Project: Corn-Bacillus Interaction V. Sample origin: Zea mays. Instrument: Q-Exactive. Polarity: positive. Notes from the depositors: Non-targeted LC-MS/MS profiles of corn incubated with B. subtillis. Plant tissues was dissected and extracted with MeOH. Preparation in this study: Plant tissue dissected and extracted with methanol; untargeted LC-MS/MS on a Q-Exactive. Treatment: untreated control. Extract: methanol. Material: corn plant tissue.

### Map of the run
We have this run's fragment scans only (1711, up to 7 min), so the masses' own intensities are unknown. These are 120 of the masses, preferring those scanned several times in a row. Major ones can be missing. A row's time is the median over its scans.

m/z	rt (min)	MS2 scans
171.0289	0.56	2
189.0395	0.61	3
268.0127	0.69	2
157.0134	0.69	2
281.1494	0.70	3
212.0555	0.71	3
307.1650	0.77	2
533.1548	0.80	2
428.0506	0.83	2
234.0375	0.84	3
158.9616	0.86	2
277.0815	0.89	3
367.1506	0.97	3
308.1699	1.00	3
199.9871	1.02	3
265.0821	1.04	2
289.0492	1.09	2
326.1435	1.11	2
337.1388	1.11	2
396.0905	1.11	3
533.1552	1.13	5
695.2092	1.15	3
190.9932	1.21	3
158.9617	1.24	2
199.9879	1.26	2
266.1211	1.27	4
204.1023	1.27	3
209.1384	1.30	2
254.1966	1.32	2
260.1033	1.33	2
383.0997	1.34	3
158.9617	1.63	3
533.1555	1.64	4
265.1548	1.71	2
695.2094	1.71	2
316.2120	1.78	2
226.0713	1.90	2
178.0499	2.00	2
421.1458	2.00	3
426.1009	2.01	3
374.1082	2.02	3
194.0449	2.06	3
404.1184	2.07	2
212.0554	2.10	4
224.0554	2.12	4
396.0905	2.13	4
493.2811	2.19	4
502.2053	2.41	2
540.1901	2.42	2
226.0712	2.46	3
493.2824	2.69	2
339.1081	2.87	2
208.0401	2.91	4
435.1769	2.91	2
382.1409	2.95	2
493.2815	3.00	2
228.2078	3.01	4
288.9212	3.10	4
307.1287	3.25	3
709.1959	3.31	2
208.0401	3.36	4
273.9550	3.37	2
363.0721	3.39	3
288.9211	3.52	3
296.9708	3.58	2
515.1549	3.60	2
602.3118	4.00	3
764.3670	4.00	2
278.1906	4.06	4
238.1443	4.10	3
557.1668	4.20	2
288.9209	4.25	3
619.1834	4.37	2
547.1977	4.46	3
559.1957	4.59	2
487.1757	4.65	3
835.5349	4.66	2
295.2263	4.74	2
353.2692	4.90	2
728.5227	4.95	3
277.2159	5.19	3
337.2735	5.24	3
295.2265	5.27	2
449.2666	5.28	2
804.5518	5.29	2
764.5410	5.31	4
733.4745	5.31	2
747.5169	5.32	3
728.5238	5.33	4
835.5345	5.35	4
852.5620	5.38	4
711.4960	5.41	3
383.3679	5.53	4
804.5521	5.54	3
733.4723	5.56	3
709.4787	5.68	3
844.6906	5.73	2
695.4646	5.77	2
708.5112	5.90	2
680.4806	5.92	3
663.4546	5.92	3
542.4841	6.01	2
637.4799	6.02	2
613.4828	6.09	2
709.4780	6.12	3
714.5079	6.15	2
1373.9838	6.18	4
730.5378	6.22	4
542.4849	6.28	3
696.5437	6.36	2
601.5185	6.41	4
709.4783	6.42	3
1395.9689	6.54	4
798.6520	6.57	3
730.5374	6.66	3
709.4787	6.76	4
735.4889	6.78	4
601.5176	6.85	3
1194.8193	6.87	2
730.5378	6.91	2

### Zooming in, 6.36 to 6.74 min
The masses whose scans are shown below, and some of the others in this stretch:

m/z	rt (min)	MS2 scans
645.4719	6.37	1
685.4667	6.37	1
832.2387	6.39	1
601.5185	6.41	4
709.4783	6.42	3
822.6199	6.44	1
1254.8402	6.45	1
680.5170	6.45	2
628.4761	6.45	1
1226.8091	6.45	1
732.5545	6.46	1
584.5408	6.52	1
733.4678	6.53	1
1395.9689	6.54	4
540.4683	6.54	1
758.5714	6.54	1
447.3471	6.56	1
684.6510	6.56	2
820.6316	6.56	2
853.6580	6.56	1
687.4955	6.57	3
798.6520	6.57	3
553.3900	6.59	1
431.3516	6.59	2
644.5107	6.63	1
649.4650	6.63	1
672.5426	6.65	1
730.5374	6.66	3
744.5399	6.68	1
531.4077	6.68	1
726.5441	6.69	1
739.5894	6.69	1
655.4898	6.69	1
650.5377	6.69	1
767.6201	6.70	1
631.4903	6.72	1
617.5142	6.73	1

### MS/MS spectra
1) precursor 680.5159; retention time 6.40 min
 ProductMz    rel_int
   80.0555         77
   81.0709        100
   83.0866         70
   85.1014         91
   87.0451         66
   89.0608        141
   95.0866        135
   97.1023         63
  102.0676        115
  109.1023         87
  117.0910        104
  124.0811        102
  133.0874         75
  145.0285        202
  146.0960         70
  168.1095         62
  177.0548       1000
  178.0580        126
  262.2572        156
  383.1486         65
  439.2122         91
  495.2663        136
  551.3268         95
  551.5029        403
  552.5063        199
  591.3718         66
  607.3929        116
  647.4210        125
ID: Fragments with one fitting formula: 146.0960 C10H12N+, 85.1014 C6H13+, 81.0709 C6H9+.

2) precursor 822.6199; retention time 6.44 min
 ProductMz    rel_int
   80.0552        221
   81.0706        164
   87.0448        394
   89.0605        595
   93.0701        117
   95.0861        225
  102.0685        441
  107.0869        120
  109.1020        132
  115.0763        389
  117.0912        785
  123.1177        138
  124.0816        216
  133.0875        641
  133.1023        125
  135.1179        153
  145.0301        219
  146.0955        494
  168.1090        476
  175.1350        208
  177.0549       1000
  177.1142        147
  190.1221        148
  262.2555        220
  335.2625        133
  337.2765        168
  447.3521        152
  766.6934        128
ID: Fragments with one fitting formula: 135.1179 C10H15+, 123.1177 C9H15+, 115.0763 C6H11O2+, 109.1020 C8H13+, 95.0861 C7H11+, 93.0701 C7H9+, 89.0605 C4H9O2+, 87.0448 C4H7O2+, 81.0706 C6H9+.

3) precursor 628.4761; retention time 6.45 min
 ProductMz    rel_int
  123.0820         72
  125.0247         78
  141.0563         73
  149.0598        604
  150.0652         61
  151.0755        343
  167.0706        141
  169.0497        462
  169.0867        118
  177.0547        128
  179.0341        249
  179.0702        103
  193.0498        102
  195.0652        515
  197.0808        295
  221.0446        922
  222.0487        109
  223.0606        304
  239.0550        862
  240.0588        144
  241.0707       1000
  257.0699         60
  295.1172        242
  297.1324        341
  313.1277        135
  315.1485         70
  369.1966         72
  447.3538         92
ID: Best ion formula, uncertain: C35H66NO8+. A better scan would help confirm this.
Peak formulas, by exact mass: m/z 149.0598 C9H9O2+; m/z 151.0755 C9H11O2+; m/z 167.0706 C9H11O3+; m/z 169.0497 C8H9O4+; m/z 169.0867 C9H13O3+; m/z 177.0547 C10H9O3+; m/z 179.0341 C9H7O4+; m/z 179.0702 C10H11O3+; m/z 193.0498 C10H9O4+; m/z 195.0652 C10H11O4+; m/z 197.0808 C10H13O4+; m/z 221.0446 C11H9O5+; m/z 223.0606 C11H11O5+; m/z 239.0550 C11H11O6+; m/z 241.0707 C11H13O6+; m/z 295.1172 C15H19O6+; m/z 297.1324 C15H21O6+; m/z 313.1277 C15H21O7+

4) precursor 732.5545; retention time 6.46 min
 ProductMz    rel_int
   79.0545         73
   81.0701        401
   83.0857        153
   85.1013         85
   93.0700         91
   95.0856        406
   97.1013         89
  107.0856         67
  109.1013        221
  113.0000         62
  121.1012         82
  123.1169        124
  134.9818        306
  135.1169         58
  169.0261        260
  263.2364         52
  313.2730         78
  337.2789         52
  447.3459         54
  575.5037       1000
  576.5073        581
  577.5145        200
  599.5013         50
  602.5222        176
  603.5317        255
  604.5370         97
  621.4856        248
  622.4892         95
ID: Best ion formula, uncertain: C40H79NO8P+.
Peak formulas, by exact mass: m/z 79.0545 C6H7+; m/z 81.0701 C6H9+; m/z 83.0857 C6H11+; m/z 85.1013 C6H13+; m/z 93.0700 C7H9+; m/z 95.0856 C7H11+; m/z 97.1013 C7H13+; m/z 107.0856 C8H11+; m/z 109.1013 C8H13+; m/z 113.0000 CH6O4P+; m/z 121.1012 C9H13+; m/z 123.1169 C9H15+; m/z 135.1169 C10H15+; m/z 169.0261 C4H10O5P+; m/z 263.2364 C18H31O+; m/z 313.2730 C19H37O3+; m/z 575.5037 C37H67O4+; m/z 599.5013 C39H67O4+; m/z 603.5317 C39H71O4+; m/z 621.4856 C34H70O7P+

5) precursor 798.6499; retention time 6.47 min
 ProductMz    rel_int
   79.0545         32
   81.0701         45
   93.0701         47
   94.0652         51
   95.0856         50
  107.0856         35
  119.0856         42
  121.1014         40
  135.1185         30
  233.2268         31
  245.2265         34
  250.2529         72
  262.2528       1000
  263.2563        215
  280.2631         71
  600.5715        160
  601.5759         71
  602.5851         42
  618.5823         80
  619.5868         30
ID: Tentatively the lipid HexCer 40:2;O3 (C46H87NO9, [M+H]+).
Peak formulas, by exact mass: m/z 81.0701 C6H9+; m/z 93.0701 C7H9+; m/z 94.0652 C6H8N+; m/z 95.0856 C7H11+; m/z 119.0856 C9H11+; m/z 121.1014 C9H13+; m/z 250.2529 C17H32N+; m/z 262.2528 C18H32N+; m/z 280.2631 C18H34NO+; m/z 600.5715 C40H74NO2+; m/z 602.5851 C40H76NO2+; m/z 618.5823 C40H76NO3+

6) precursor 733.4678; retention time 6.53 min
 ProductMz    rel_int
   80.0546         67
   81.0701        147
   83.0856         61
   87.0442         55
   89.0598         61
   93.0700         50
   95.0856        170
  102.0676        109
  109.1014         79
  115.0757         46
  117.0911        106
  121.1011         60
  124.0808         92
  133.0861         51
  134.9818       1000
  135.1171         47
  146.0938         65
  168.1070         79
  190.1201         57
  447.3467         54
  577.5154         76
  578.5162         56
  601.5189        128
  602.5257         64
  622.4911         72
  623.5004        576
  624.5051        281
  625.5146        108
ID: Fragments with one fitting formula: 121.1011 C9H13+, 109.1014 C8H13+, 95.0856 C7H11+, 93.0700 C7H9+, 89.0598 C4H9O2+, 87.0442 C4H7O2+, 83.0856 C6H11+, 81.0701 C6H9+.

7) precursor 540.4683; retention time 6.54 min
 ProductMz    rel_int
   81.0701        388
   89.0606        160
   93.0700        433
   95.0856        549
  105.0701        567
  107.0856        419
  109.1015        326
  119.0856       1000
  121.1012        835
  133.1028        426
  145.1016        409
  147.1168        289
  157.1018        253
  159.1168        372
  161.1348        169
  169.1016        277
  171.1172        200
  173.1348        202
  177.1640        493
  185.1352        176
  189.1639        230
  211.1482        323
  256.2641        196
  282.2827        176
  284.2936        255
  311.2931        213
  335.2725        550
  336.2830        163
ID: Fragments with one fitting formula: 171.1172 C13H15+, 169.1016 C13H13+, 159.1168 C12H15+, 157.1018 C12H13+, 147.1168 C11H15+, 145.1016 C11H13+, 121.1012 C9H13+, 119.0856 C9H11+, 109.1015 C8H13+, 107.0856 C8H11+, 105.0701 C8H9+, 95.0856 C7H11+, 93.0700 C7H9+, 89.0606 C4H9O2+, 81.0701 C6H9+.

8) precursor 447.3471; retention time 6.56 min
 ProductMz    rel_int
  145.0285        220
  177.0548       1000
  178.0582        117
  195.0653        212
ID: Tentatively octadecyl (E)-3-(4-hydroxy-3-methoxyphenyl)prop-2-enoate, CCCCCCCCCCCCCCCCCCOC(=O)C=Cc1ccc(O)c(OC)c1 or a related isomer (C28H46O4, [M+H]+). Likely class: Cinnamic acids and derivatives.
Peak formulas, by exact mass: m/z 145.0285 C9H5O2+; m/z 177.0548 C10H9O3+; m/z 195.0653 C10H11O4+

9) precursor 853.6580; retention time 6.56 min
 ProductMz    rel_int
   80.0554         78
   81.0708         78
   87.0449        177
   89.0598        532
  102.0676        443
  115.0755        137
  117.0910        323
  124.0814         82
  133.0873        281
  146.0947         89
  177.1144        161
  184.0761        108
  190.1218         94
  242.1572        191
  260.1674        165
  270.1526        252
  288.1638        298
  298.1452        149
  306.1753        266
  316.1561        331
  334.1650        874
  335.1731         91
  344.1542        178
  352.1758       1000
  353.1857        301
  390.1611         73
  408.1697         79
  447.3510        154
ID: Fragments with one fitting formula: 89.0598 C4H9O2+, 87.0449 C4H7O2+, 81.0708 C6H9+.

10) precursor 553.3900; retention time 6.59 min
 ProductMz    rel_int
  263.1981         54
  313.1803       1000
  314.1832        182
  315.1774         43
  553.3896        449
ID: C30H58NaO5S+; most likely C30H58O5S as [M+Na]+. No structure assigned.
Candidates for C30H58O5S [M+Na]+, with the chance of each: Didodecyl 3,3'-sulphinylbispropionate, CCCCCCCCCCCCOC(=O)CC[S+]([O-])CCC(=O)OCCCCCCCCCCCC 0.37; other 0.63
Peak formulas, by exact mass: m/z 263.1981 C15H28NaO2+; m/z 313.1803 C15H30NaO3S+; m/z 553.3896 precursor

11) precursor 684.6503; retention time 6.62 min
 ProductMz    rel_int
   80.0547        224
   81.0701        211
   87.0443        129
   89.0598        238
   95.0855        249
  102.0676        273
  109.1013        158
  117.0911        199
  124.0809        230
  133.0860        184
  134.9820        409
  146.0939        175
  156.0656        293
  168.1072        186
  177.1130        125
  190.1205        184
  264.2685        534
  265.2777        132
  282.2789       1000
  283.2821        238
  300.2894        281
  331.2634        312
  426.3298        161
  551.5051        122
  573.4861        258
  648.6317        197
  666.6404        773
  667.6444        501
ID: C42H86NO5+; most likely C42H85NO5 as [M+H]+. No structure assigned.
Peak formulas, by exact mass: m/z 81.0701 C6H9+; m/z 87.0443 C4H7O2+; m/z 95.0855 C7H11+; m/z 109.1013 C8H13+; m/z 117.0911 C6H13O2+; m/z 156.0656 C7H10NO3+; m/z 264.2685 C18H34N+; m/z 282.2789 C18H36NO+; m/z 300.2894 C18H38NO2+; m/z 331.2634 C22H35O2+; m/z 648.6317 C42H82NO3+ (loss of 2 H2O); m/z 666.6404 C42H84NO4+ (loss of H2O)

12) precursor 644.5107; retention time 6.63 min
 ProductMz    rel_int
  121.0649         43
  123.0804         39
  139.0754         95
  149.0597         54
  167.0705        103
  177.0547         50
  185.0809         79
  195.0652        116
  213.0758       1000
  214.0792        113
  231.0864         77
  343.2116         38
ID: C36H70NO8+; most likely C36H66O8 as [M+NH4]+. No structure assigned.
Peak formulas, by exact mass: m/z 121.0649 C8H9O+; m/z 139.0754 C8H11O2+; m/z 149.0597 C9H9O2+; m/z 167.0705 C9H11O3+; m/z 177.0547 C10H9O3+; m/z 185.0809 C9H13O4+; m/z 195.0652 C10H11O4+; m/z 213.0758 C10H13O5+; m/z 231.0864 C10H15O6+

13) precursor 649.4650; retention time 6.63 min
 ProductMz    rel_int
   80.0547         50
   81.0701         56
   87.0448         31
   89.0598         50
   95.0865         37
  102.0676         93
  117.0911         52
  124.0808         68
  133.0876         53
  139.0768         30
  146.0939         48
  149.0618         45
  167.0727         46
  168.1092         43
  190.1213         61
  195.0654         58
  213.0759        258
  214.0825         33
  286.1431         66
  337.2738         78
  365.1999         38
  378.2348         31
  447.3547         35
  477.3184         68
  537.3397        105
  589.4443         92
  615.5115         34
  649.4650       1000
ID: Comes out with scan 12, and together they fit one molecule, C36H66O8, as [M+NH4]+ there and [M+Na]+ here. That would make the ion C36H66NaO8+.
Peak formulas, by exact mass: m/z 81.0701 C6H9+; m/z 87.0448 C4H7O2+; m/z 95.0865 C7H11+; m/z 117.0911 C6H13O2+; m/z 195.0654 C10H11O4+; m/z 213.0759 C10H13O5+; m/z 337.2738 C21H37O3+; m/z 477.3184 C26H46NaO6+; m/z 537.3397 C28H50NaO8+; m/z 589.4443 C34H62NaO6+ (loss of C2H4O2); m/z 649.4650 precursor

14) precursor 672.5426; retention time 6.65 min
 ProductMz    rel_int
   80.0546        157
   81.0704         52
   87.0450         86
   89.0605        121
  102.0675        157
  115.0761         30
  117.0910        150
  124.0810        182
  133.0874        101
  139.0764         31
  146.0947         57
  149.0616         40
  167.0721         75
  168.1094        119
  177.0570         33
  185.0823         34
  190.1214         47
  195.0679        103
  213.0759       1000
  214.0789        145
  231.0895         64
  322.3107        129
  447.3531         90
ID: Best ion formula, uncertain: C38H74NO8+. This spectrum alone may not be enough to confirm it.
Candidates for C38H70O8 [M+NH4]+, with the chance of each: CCCCCCCCCCCCCCCCCCc1ccc(OCCOCCOCCOCCOCCOCCOCCO)cc1 0.10; other 0.90
Peak formulas, by exact mass: m/z 81.0704 C6H9+; m/z 87.0450 C4H7O2+; m/z 117.0910 C6H13O2+; m/z 195.0679 C13H9NO+•; m/z 213.0759 C10H13O5+; m/z 322.3107 C21H40NO+

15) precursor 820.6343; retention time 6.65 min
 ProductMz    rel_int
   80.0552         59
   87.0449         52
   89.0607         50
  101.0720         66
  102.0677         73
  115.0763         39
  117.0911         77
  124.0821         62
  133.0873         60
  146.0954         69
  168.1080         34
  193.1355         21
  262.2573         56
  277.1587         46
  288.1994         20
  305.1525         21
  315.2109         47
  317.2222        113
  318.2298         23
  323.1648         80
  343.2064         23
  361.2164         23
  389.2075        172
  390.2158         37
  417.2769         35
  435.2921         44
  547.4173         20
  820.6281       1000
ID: Comes out with scan 5, and the two masses fit one molecule, C46H87NO9, as [M+H]+ there and [M+Na]+ here. Going by this scan only: Fragments with one fitting formula: 115.0763 C6H11O2+, 89.0607 C4H9O2+, 87.0449 C4H7O2+.

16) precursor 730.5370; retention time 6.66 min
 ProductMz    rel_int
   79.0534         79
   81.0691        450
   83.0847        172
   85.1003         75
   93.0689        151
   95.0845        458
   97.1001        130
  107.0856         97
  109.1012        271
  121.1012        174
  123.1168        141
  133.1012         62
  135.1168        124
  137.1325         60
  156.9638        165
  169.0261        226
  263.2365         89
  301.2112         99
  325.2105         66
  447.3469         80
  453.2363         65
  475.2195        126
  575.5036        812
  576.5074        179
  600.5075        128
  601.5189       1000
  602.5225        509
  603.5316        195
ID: Best ion formula, uncertain: C40H77NO8P+. Likely class: Glycerophospholipids. A better scan would help confirm this.
Peak formulas, by exact mass: m/z 79.0534 C6H7+; m/z 81.0691 C6H9+; m/z 83.0847 C6H11+; m/z 85.1003 C6H13+; m/z 107.0856 C8H11+; m/z 109.1012 C8H13+; m/z 121.1012 C9H13+; m/z 123.1168 C9H15+; m/z 133.1012 C10H13+; m/z 135.1168 C10H15+; m/z 137.1325 C10H17+; m/z 169.0261 C4H10O5P+; m/z 263.2365 C18H31O+; m/z 447.3469 C28H47O4+; m/z 575.5036 C37H67O4+; m/z 601.5189 C39H69O4+; m/z 603.5316 C39H71O4+

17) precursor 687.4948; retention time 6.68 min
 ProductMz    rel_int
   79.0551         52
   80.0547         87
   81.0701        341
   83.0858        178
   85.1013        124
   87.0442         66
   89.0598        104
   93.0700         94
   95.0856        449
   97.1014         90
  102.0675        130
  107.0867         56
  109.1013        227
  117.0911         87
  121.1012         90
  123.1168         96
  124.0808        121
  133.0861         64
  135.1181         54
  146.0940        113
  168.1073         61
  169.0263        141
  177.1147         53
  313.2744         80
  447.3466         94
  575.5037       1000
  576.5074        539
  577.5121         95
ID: C38H72O8P+; most likely C38H71O8P as [M+H]+. No structure assigned. Likely class: Glycerophospholipids.
Candidates for C38H71O8P [M+H]+, with the chance of each: CCCCCC=CCC=CCCCCCCCC(=O)OC(COC(=O)CCCCCCCCCCCCCCC)COP(=O)(O)OC 0.21; CCCCCCCC=CCCCCCCCC(=O)OCC(COP(=O)(O)OC)OC(=O)CCCCCCCC=CCCCCCCC 0.05; other 0.74
Peak formulas, by exact mass: m/z 79.0551 C6H7+; m/z 81.0701 C6H9+; m/z 83.0858 C6H11+; m/z 85.1013 C6H13+; m/z 87.0442 C4H7O2+; m/z 93.0700 C7H9+; m/z 95.0856 C7H11+; m/z 97.1014 C7H13+; m/z 109.1013 C8H13+; m/z 117.0911 C6H13O2+; m/z 121.1012 C9H13+; m/z 123.1168 C9H15+; m/z 169.0263 C4H10O5P+; m/z 313.2744 C19H37O3+; m/z 447.3466 C28H47O4+; m/z 575.5037 C37H67O4+

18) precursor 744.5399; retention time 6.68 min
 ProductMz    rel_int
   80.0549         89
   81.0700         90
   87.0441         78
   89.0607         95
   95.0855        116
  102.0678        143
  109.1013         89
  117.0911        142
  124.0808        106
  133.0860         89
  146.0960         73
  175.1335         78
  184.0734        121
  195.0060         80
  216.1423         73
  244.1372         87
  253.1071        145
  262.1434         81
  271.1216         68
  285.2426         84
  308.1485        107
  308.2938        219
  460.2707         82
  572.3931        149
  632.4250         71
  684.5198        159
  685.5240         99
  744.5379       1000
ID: Precursor loses C2H4O2 to 684.5198. Fragments with one fitting formula: 146.0960 C10H12N+, 109.1013 C8H13+, 95.0855 C7H11+, 89.0607 C4H9O2+, 87.0441 C4H7O2+, 81.0700 C6H9+.

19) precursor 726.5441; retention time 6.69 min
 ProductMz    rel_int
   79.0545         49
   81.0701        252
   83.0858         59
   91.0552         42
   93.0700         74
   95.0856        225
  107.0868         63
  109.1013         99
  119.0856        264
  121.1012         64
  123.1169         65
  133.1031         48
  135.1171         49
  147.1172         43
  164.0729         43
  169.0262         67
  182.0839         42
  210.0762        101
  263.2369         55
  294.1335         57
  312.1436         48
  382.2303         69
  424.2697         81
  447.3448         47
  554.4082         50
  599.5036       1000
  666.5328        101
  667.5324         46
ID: Tentatively the lipid PE O-36:4 (C41H76NO7P, [M+H]+).
Peak formulas, by exact mass: m/z 79.0545 C6H7+; m/z 81.0701 C6H9+; m/z 83.0858 C6H11+; m/z 91.0552 C7H7+; m/z 93.0700 C7H9+; m/z 95.0856 C7H11+; m/z 109.1013 C8H13+; m/z 119.0856 C9H11+; m/z 121.1012 C9H13+; m/z 123.1169 C9H15+; m/z 135.1171 C10H15+; m/z 147.1172 C11H15+; m/z 169.0262 C4H10O5P+; m/z 210.0762 C10H12NO4+; m/z 263.2369 C18H31O+; m/z 447.3448 C28H47O4+; m/z 599.5036 C39H67O4+

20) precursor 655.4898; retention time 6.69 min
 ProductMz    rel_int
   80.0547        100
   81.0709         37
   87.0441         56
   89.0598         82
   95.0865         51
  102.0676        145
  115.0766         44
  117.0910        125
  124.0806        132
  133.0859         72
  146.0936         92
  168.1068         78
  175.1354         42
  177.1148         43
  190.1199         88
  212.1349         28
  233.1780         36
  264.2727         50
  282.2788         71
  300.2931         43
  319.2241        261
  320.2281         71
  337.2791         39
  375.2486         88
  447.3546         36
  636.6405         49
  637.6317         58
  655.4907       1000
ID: Best ion formula, uncertain: C39H68NaO6+. A better scan would help confirm this.
Peak formulas, by exact mass: m/z 81.0709 C6H9+; m/z 87.0441 C4H7O2+; m/z 95.0865 C7H11+; m/z 117.0910 C6H13O2+; m/z 319.2241 C18H32NaO3+; m/z 655.4907 precursor

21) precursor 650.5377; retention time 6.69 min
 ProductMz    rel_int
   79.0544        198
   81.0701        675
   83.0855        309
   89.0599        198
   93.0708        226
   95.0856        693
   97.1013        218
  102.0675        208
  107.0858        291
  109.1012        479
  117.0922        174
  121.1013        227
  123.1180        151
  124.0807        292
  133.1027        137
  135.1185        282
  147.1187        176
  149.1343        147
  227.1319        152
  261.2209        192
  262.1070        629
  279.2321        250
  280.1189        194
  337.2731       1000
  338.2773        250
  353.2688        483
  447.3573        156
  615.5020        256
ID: Precursor loses H2O + NH3 to 615.5020. Fragments with one fitting formula: 121.1013 C9H13+, 109.1012 C8H13+, 107.0858 C8H11+, 97.1013 C7H13+, 95.0856 C7H11+, 93.0708 C7H9+, 89.0599 C4H9O2+, 83.0855 C6H11+, 81.0701 C6H9+, 79.0544 C6H7+.

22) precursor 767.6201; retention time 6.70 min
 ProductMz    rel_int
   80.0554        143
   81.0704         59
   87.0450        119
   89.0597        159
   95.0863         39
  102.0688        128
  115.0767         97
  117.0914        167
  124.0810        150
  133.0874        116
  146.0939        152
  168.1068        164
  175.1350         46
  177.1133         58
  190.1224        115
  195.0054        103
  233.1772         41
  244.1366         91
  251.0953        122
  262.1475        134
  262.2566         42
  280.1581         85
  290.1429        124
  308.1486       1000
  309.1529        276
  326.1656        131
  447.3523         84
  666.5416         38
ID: Fragments with one fitting formula: 117.0914 C6H13O2+, 89.0597 C4H9O2+, 87.0450 C4H7O2+, 81.0704 C6H9+.

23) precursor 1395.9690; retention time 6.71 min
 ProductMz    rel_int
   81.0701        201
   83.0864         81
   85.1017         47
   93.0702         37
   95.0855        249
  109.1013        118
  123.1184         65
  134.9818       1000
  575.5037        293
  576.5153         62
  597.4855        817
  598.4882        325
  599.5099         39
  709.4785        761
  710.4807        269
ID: Ion formula C76H142NaO16P2+; adduct and structure open. Another ion of the same compound would help confirm this. Some main peaks are unassigned, so the spectrum may be mixed.

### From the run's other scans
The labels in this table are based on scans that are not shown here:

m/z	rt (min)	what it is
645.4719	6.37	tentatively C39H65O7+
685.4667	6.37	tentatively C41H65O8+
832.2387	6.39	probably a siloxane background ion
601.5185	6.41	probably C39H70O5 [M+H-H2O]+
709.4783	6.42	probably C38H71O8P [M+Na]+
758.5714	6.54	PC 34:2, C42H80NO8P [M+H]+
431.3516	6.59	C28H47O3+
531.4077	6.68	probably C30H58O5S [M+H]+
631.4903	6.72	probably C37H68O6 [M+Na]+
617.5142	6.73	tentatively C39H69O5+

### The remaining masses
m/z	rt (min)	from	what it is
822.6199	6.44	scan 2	no label
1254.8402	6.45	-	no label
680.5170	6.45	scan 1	no label
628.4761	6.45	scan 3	tentatively C35H66NO8+
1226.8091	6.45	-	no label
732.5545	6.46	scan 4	tentatively C40H79NO8P+
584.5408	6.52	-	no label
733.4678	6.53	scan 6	no label
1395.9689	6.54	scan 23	probably C76H142NaO16P2+ (the spectrum may be mixed)
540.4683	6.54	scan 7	no label
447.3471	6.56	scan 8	tentatively octadecyl (E)-3-(4-hydroxy-3-methoxyphenyl)prop-2-enoate or an isomer, C28H46O4 [M+H]+
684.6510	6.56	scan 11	probably C42H85NO5 [M+H]+
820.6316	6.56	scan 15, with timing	probably [M+Na]+ of the molecule that gives 798.6520 (tentatively HexCer 40:2;O3)
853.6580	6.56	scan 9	no label
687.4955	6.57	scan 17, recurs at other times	probably C38H71O8P [M+H]+ (perhaps background, or a peak's tail)
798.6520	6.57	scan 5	tentatively HexCer 40:2;O3, C46H87NO9 [M+H]+
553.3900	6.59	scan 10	probably C30H58O5S [M+Na]+
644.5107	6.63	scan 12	probably C36H66O8 [M+NH4]+
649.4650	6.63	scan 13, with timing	probably [M+Na]+ of the molecule that gives 644.5107 (C36H66O8)
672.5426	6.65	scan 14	tentatively C38H74NO8+
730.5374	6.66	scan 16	tentatively C40H77NO8P+
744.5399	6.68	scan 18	no label
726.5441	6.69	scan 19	tentatively PE O-36:4, C41H76NO7P [M+H]+
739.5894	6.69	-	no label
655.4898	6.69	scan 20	tentatively C39H68NaO6+
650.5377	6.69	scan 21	no label
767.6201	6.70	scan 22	no label

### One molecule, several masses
- At 6.57 min, 2 masses probably come from one molecule, tentatively HexCer 40:2;O3 (C46H87NO9): 798.6520 [M+H]+ and 820.6316 [M+Na]+.
- At 6.63 min, 2 masses probably come from one molecule, C36H66O8: 644.5107 [M+NH4]+ and 649.4650 [M+Na]+.